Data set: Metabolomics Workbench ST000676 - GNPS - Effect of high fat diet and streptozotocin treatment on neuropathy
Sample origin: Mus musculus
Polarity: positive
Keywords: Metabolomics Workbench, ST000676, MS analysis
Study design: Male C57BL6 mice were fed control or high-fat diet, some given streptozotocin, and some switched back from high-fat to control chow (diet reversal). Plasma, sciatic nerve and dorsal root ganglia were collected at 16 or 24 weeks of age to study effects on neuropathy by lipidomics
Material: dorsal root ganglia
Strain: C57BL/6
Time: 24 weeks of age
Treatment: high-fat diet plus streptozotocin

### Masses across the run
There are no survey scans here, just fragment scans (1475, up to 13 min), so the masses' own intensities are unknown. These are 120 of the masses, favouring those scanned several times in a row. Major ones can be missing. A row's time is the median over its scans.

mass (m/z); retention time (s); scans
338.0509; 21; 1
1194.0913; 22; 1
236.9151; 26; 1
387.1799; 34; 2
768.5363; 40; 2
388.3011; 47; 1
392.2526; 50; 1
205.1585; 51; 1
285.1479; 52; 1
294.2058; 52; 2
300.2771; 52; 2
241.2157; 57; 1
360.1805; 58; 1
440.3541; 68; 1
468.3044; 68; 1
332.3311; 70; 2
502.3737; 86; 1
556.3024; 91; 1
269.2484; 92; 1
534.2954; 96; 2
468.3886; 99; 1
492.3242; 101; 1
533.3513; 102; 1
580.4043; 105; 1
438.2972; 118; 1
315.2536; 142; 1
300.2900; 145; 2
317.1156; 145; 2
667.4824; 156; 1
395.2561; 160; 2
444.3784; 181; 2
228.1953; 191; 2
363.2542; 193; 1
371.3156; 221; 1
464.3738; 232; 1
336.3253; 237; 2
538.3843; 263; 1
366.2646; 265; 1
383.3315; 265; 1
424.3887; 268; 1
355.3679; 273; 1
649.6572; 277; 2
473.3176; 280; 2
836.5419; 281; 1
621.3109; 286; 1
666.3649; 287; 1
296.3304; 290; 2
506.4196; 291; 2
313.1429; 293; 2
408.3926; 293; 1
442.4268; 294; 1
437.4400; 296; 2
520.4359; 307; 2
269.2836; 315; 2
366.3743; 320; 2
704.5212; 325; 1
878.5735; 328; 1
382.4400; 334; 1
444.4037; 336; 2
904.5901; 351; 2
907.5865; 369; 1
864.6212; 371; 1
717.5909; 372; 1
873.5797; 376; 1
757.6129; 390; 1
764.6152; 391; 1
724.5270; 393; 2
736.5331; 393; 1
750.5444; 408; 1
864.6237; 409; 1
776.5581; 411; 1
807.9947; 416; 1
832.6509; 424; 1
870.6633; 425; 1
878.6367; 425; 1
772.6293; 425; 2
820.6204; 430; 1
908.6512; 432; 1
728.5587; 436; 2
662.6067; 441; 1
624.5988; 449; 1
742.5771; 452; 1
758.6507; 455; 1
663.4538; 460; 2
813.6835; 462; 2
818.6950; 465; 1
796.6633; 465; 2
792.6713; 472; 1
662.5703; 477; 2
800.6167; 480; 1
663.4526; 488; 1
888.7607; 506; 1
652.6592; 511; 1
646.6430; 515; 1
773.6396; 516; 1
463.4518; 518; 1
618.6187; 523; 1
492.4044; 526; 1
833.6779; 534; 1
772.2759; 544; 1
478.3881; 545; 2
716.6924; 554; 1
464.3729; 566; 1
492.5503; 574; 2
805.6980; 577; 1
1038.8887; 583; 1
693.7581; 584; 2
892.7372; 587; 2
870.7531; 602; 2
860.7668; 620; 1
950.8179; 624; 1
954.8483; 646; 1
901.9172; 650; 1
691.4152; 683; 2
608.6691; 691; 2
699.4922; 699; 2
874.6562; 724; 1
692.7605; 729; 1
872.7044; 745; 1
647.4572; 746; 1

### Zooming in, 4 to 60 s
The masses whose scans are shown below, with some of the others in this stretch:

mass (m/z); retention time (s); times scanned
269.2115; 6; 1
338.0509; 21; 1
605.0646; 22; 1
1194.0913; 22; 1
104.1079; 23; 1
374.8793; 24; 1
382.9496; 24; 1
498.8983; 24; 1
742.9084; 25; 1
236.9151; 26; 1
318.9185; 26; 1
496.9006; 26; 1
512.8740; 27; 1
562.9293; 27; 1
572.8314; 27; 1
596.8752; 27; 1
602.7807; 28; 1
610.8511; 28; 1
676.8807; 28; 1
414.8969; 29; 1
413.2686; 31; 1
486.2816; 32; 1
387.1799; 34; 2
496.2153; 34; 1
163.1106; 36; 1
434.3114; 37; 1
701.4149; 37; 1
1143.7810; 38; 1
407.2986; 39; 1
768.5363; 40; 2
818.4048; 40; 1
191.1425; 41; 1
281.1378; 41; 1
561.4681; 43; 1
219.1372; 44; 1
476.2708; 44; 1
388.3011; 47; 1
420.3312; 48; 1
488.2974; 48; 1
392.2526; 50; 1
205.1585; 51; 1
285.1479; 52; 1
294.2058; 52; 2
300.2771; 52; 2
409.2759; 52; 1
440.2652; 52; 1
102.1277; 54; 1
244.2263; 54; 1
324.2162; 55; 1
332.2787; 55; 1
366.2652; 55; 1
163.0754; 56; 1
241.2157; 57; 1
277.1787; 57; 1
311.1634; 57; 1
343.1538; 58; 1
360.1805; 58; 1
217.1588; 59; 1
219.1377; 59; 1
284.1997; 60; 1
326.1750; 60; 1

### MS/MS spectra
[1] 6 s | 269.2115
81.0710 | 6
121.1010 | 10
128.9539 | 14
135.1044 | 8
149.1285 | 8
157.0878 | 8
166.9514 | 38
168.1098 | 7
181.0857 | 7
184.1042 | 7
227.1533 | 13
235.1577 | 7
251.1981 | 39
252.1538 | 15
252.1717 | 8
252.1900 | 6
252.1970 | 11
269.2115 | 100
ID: Fragments with one fitting formula: 121.1010 C9H13+, 81.0710 C6H9+.

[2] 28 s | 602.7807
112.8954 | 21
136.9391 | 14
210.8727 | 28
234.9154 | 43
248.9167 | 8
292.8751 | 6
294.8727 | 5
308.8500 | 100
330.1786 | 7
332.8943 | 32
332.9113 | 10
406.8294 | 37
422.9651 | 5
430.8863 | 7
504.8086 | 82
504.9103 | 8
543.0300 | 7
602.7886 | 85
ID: Likely inorganic or metal-containing ion.

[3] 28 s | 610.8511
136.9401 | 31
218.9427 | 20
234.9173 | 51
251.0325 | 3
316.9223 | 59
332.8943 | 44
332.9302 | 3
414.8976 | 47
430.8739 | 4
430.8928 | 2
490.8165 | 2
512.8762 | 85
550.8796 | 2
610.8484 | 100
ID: Likely inorganic or metal-containing ion.

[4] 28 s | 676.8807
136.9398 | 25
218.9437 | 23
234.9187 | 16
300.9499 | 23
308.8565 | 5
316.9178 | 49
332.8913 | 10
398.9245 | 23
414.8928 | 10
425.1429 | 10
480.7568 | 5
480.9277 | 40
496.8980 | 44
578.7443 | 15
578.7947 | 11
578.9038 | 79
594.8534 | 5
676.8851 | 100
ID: Likely inorganic or metal-containing ion.

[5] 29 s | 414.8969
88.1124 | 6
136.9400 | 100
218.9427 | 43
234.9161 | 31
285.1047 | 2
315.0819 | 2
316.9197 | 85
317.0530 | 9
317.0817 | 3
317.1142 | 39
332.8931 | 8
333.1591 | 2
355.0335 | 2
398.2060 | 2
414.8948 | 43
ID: Likely inorganic or metal-containing ion.

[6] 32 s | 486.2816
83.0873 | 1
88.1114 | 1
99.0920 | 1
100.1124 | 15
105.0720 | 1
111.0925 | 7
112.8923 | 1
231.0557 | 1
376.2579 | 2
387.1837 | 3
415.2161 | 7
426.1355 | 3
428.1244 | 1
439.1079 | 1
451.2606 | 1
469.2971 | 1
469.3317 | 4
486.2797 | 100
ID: Fragments with one fitting formula: 111.0925 C6H11N2+, 100.1124 C6H14N+, 99.0920 C5H11N2+.

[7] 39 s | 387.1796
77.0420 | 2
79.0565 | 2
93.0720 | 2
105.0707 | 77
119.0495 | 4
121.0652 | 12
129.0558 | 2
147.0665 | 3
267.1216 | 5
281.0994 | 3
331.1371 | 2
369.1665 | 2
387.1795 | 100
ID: Likely formula C22H26O6 ([M+H]+, ion C22H27O6+).
Ranked candidates for C22H26O6 [M+H]+:
Cc1ccc(C2OC3COC(c4ccc(C)cc4)OC3C(C(O)CO)O2)cc1, p=0.51
Cc1ccc(C2OCC(C3OC(c4ccc(C)cc4)OC3C(O)CO)O2)cc1, p=0.05
Cc1ccc(C2OCC(C(O)C(O)C3COC(c4ccc(C)cc4)O3)O2)cc1, p=0.04
other, p=0.40
Peak formulas, by exact mass:
m/z 105.0707 C8H9+
m/z 119.0495 C8H7O+
m/z 121.0652 C8H9O+
m/z 267.1216 C14H19O5+
m/z 387.1795 C22H27O6+ precursor

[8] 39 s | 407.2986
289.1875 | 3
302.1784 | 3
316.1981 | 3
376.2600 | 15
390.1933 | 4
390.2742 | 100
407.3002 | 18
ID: Likely formula C22H35N3O3 ([M+NH4]+, ion C22H39N4O3+).
Peak formulas, by exact mass:
m/z 376.2600 C21H34N3O3+ loss of CH5N
m/z 390.2742 C22H36N3O3+ loss of NH3
m/z 407.3002 C22H39N4O3+ precursor

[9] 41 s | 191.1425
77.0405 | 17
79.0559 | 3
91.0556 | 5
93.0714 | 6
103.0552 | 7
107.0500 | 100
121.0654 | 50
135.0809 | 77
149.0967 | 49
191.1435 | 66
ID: Likely formula C13H18O ([M+H]+, ion C13H19O+).
Peak formulas, by exact mass:
m/z 103.0552 C8H7+ loss of C5H12O
m/z 107.0500 C7H7O+ loss of C6H12
m/z 121.0654 C8H9O+ loss of C5H10
m/z 135.0809 C9H11O+ loss of C4H8
m/z 149.0967 C10H13O+ loss of C3H6
m/z 191.1435 C13H19O+ precursor

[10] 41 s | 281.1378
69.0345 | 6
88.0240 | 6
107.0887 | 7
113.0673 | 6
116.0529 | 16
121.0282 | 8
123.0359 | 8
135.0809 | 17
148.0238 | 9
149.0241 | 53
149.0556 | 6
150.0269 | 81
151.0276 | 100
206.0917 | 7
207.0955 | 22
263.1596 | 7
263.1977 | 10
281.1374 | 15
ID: Ion formula C15H21O5+; adduct and structure open. A better scan would help confirm this. Much of the strong signal is not assigned to this ion.

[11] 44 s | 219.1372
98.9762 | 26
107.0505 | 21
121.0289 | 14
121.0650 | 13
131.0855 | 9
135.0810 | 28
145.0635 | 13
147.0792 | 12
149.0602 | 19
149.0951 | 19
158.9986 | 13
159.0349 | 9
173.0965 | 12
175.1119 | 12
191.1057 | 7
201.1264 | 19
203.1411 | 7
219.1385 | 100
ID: Likely formula C14H18O2 ([M+H]+, ion C14H19O2+).

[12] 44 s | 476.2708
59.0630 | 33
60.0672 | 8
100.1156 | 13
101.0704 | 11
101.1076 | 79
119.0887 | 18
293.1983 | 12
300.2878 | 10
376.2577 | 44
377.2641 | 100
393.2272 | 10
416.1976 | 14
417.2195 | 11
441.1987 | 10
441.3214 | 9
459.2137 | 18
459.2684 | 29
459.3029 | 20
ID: Fragments with one fitting formula: 101.1076 C5H13N2+, 101.0704 C4H9N2O+.

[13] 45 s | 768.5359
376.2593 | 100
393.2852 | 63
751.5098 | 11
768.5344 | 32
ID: Ion formula probably C42H70N7O6+. Another ion of the same compound would help confirm this.
Peak formulas, by exact mass:
m/z 376.2593 C21H34N3O3+
m/z 393.2852 C21H37N4O3+
m/z 751.5098 C42H67N6O6+ loss of NH3
m/z 768.5344 C42H70N7O6+ precursor

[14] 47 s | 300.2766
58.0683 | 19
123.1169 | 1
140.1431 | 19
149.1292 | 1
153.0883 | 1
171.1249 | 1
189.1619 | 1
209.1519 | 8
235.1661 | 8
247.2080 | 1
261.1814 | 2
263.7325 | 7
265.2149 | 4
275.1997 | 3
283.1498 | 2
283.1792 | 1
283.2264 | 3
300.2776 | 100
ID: Unknown.

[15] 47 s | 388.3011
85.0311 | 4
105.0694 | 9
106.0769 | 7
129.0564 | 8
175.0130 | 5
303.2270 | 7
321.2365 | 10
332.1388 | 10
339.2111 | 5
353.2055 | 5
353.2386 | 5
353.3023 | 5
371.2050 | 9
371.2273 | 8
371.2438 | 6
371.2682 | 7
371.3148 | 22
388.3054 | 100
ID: Fragments with one fitting formula: 105.0694 C8H9+.

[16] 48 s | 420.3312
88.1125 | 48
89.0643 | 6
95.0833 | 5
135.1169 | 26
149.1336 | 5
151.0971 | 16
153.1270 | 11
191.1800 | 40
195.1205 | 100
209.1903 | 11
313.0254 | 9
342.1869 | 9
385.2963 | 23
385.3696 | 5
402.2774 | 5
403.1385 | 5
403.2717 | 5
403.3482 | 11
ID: Ion formula probably C22H46NO6+. A better scan would help confirm this.
Peak formulas, by exact mass:
m/z 135.1169 C10H15+
m/z 149.1336 C11H17+
m/z 151.0971 C6H15O4+
m/z 153.1270 C10H17O+
m/z 191.1800 C14H23+
m/z 209.1903 C14H25O+
m/z 385.2963 C22H41O5+ loss of H2O + NH3

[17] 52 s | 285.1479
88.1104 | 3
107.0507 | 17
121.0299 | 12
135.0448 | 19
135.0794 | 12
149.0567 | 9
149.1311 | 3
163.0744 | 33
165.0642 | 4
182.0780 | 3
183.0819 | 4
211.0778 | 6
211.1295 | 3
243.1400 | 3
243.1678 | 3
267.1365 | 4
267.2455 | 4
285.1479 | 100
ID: Ion formula probably C18H21O3+. A better scan would help confirm this.

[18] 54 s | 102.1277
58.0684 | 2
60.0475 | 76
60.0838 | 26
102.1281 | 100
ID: Ion formula probably C6H16N+.

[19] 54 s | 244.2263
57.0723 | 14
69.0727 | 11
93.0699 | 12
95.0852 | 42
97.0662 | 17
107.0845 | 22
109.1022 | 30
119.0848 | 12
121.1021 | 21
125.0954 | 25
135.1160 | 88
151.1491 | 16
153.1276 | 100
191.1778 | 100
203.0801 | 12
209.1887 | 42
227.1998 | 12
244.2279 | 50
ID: Ion formula probably C14H30NO2+. A better scan would help confirm this.

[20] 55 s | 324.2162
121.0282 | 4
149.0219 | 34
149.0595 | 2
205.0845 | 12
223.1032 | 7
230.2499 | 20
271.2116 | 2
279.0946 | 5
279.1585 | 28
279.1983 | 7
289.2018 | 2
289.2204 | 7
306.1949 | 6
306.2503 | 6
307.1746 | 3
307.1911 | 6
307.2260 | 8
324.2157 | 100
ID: Ion formula probably C18H30NO4+.

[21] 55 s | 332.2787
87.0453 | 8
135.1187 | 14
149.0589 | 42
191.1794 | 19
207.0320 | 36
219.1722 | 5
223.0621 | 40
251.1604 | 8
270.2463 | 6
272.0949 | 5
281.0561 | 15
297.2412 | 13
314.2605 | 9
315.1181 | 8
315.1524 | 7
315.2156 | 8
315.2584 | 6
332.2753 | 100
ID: Likely siloxane background ion.

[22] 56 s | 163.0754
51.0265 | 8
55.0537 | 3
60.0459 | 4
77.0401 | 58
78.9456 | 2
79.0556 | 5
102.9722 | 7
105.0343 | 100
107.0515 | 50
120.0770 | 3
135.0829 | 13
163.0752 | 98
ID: Ion formula C10H11O2+; adduct and structure open. A better scan would help confirm this.

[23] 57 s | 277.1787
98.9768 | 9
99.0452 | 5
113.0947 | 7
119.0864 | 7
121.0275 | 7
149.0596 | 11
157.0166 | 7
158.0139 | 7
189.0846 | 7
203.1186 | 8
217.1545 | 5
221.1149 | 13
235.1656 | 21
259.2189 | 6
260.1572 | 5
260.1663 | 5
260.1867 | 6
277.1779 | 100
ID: Ion formula probably C15H26NaO3+. A better scan would help confirm this.

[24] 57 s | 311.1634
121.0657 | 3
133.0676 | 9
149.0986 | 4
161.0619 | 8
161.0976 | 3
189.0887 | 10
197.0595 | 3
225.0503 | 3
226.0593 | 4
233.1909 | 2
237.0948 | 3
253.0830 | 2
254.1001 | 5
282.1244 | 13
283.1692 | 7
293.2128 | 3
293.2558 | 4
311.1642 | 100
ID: Ion formula probably C20H23O3+. A better scan would help confirm this.

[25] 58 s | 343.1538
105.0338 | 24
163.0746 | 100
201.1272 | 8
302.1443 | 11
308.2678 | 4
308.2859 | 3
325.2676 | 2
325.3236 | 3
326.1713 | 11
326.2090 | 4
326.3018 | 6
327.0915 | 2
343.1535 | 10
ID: [M+H]+ of C20H22O5; probably Di(propylene glycol) dibenzoate, CC(COCC(C)OC(=O)c1ccccc1)OC(=O)c1ccccc1 or a near isomer. A better scan would help confirm this.
Ranked candidates for C20H22O5 [M+H]+:
Di(propylene glycol) dibenzoate, CC(COCC(C)OC(=O)c1ccccc1)OC(=O)c1ccccc1, p=0.42
2-(2-benzoyloxypropoxy)propyl benzoate, CC(COC(=O)c1ccccc1)OCC(C)OC(=O)c1ccccc1, p=0.06
3-(3-benzoyloxypropoxy)propyl benzoate, O=C(OCCCOCCCOC(=O)c1ccccc1)c1ccccc1, p=0.05
other, p=0.47
Peak formulas, by exact mass:
m/z 105.0338 C7H5O+
m/z 163.0746 C10H11O2+
m/z 201.1272 C14H17O+
m/z 343.1535 C20H23O5+ precursor

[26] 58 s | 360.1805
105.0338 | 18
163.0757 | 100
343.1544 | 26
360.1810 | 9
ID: Elutes with scan 25, and the two masses fit one molecule, C20H22O5, as [M+H]+ there and [M+NH4]+ here. Tentatively Di(propylene glycol) dibenzoate, CC(COCC(C)OC(=O)c1ccccc1)OC(=O)c1ccccc1 or a related isomer (C20H22O5, [M+NH4]+).
Ranked candidates for C20H22O5 [M+NH4]+:
Di(propylene glycol) dibenzoate, CC(COCC(C)OC(=O)c1ccccc1)OC(=O)c1ccccc1, p=0.40
3-(3-benzoyloxypropoxy)propyl benzoate, O=C(OCCCOCCCOC(=O)c1ccccc1)c1ccccc1, p=0.08
2-(2-benzoyloxypropoxy)propyl benzoate, CC(COC(=O)c1ccccc1)OCC(C)OC(=O)c1ccccc1, p=0.04
2-(1-benzoyloxypropan-2-yloxy)propyl benzoate, CC(COC(=O)c1ccccc1)OC(C)COC(=O)c1ccccc1, p=0.03
other, p=0.45
Peak formulas, by exact mass:
m/z 105.0338 C7H5O+
m/z 163.0757 C10H11O2+
m/z 343.1544 C20H23O5+ loss of NH3
m/z 360.1810 C20H26NO5+ precursor

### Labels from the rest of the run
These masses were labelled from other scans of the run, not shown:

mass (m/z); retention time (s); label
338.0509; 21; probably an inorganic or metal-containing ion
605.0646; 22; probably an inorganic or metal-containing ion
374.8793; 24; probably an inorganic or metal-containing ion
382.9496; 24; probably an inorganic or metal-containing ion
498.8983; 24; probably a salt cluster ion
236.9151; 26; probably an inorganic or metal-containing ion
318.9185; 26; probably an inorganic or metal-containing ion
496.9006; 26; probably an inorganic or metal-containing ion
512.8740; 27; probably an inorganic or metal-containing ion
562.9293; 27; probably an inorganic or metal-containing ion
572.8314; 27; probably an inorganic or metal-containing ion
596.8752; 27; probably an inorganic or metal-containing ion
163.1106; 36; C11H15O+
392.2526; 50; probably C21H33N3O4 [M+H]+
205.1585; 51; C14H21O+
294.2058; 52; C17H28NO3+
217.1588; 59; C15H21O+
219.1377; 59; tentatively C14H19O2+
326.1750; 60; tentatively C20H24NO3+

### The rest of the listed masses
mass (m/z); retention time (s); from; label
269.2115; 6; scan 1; unknown
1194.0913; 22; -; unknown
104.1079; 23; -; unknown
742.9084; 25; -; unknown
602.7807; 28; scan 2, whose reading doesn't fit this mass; unknown
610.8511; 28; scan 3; probably an inorganic or metal-containing ion
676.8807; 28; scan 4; probably an inorganic or metal-containing ion
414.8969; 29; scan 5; probably an inorganic or metal-containing ion
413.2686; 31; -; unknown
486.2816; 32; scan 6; unknown
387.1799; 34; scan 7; probably C22H26O6 [M+H]+
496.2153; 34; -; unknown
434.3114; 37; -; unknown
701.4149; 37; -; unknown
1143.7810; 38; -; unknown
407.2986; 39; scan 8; probably C22H35N3O3 [M+NH4]+
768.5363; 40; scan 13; tentatively C42H70N7O6+
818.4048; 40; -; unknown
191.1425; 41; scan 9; probably C13H18O [M+H]+
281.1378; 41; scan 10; probably C15H21O5+ (the spectrum may be mixed)
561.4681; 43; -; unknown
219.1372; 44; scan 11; probably C14H18O2 [M+H]+
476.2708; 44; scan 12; unknown
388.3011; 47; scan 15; unknown
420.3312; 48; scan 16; tentatively C22H46NO6+
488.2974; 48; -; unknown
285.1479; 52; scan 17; tentatively C18H21O3+
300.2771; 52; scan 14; unknown
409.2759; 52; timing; probably [M+NH4]+ of the molecule that gives 392.2526 (C21H33N3O4)
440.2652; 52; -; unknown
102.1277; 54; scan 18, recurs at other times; tentatively C6H16N+ (perhaps background, or a peak's tail)
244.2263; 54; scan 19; tentatively C14H30NO2+
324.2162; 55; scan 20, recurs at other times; tentatively C18H30NO4+ (perhaps background, or a peak's tail)
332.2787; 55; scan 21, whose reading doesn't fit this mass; unknown
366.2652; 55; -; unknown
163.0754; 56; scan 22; probably C10H11O2+
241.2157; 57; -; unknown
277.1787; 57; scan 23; tentatively C15H26NaO3+
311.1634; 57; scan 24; tentatively C20H23O3+
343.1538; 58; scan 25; likely Di(propylene glycol) dibenzoate or an isomer, C20H22O5 [M+H]+, usually a lab contaminant
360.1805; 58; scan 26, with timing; probably [M+NH4]+ of the molecule that gives 343.1538 (likely Di(propylene glycol) dibenzoate or an isomer), usually a lab contaminant
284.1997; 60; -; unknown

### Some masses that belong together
- At 50 s, 2 masses probably come from one molecule, C21H33N3O4: 392.2526 [M+H]+ and 409.2759 [M+NH4]+.
- At 58 s, 2 masses probably come from one molecule, likely Di(propylene glycol) dibenzoate or an isomer (C20H22O5), usually a lab contaminant: 343.1538 [M+H]+ and 360.1805 [M+NH4]+.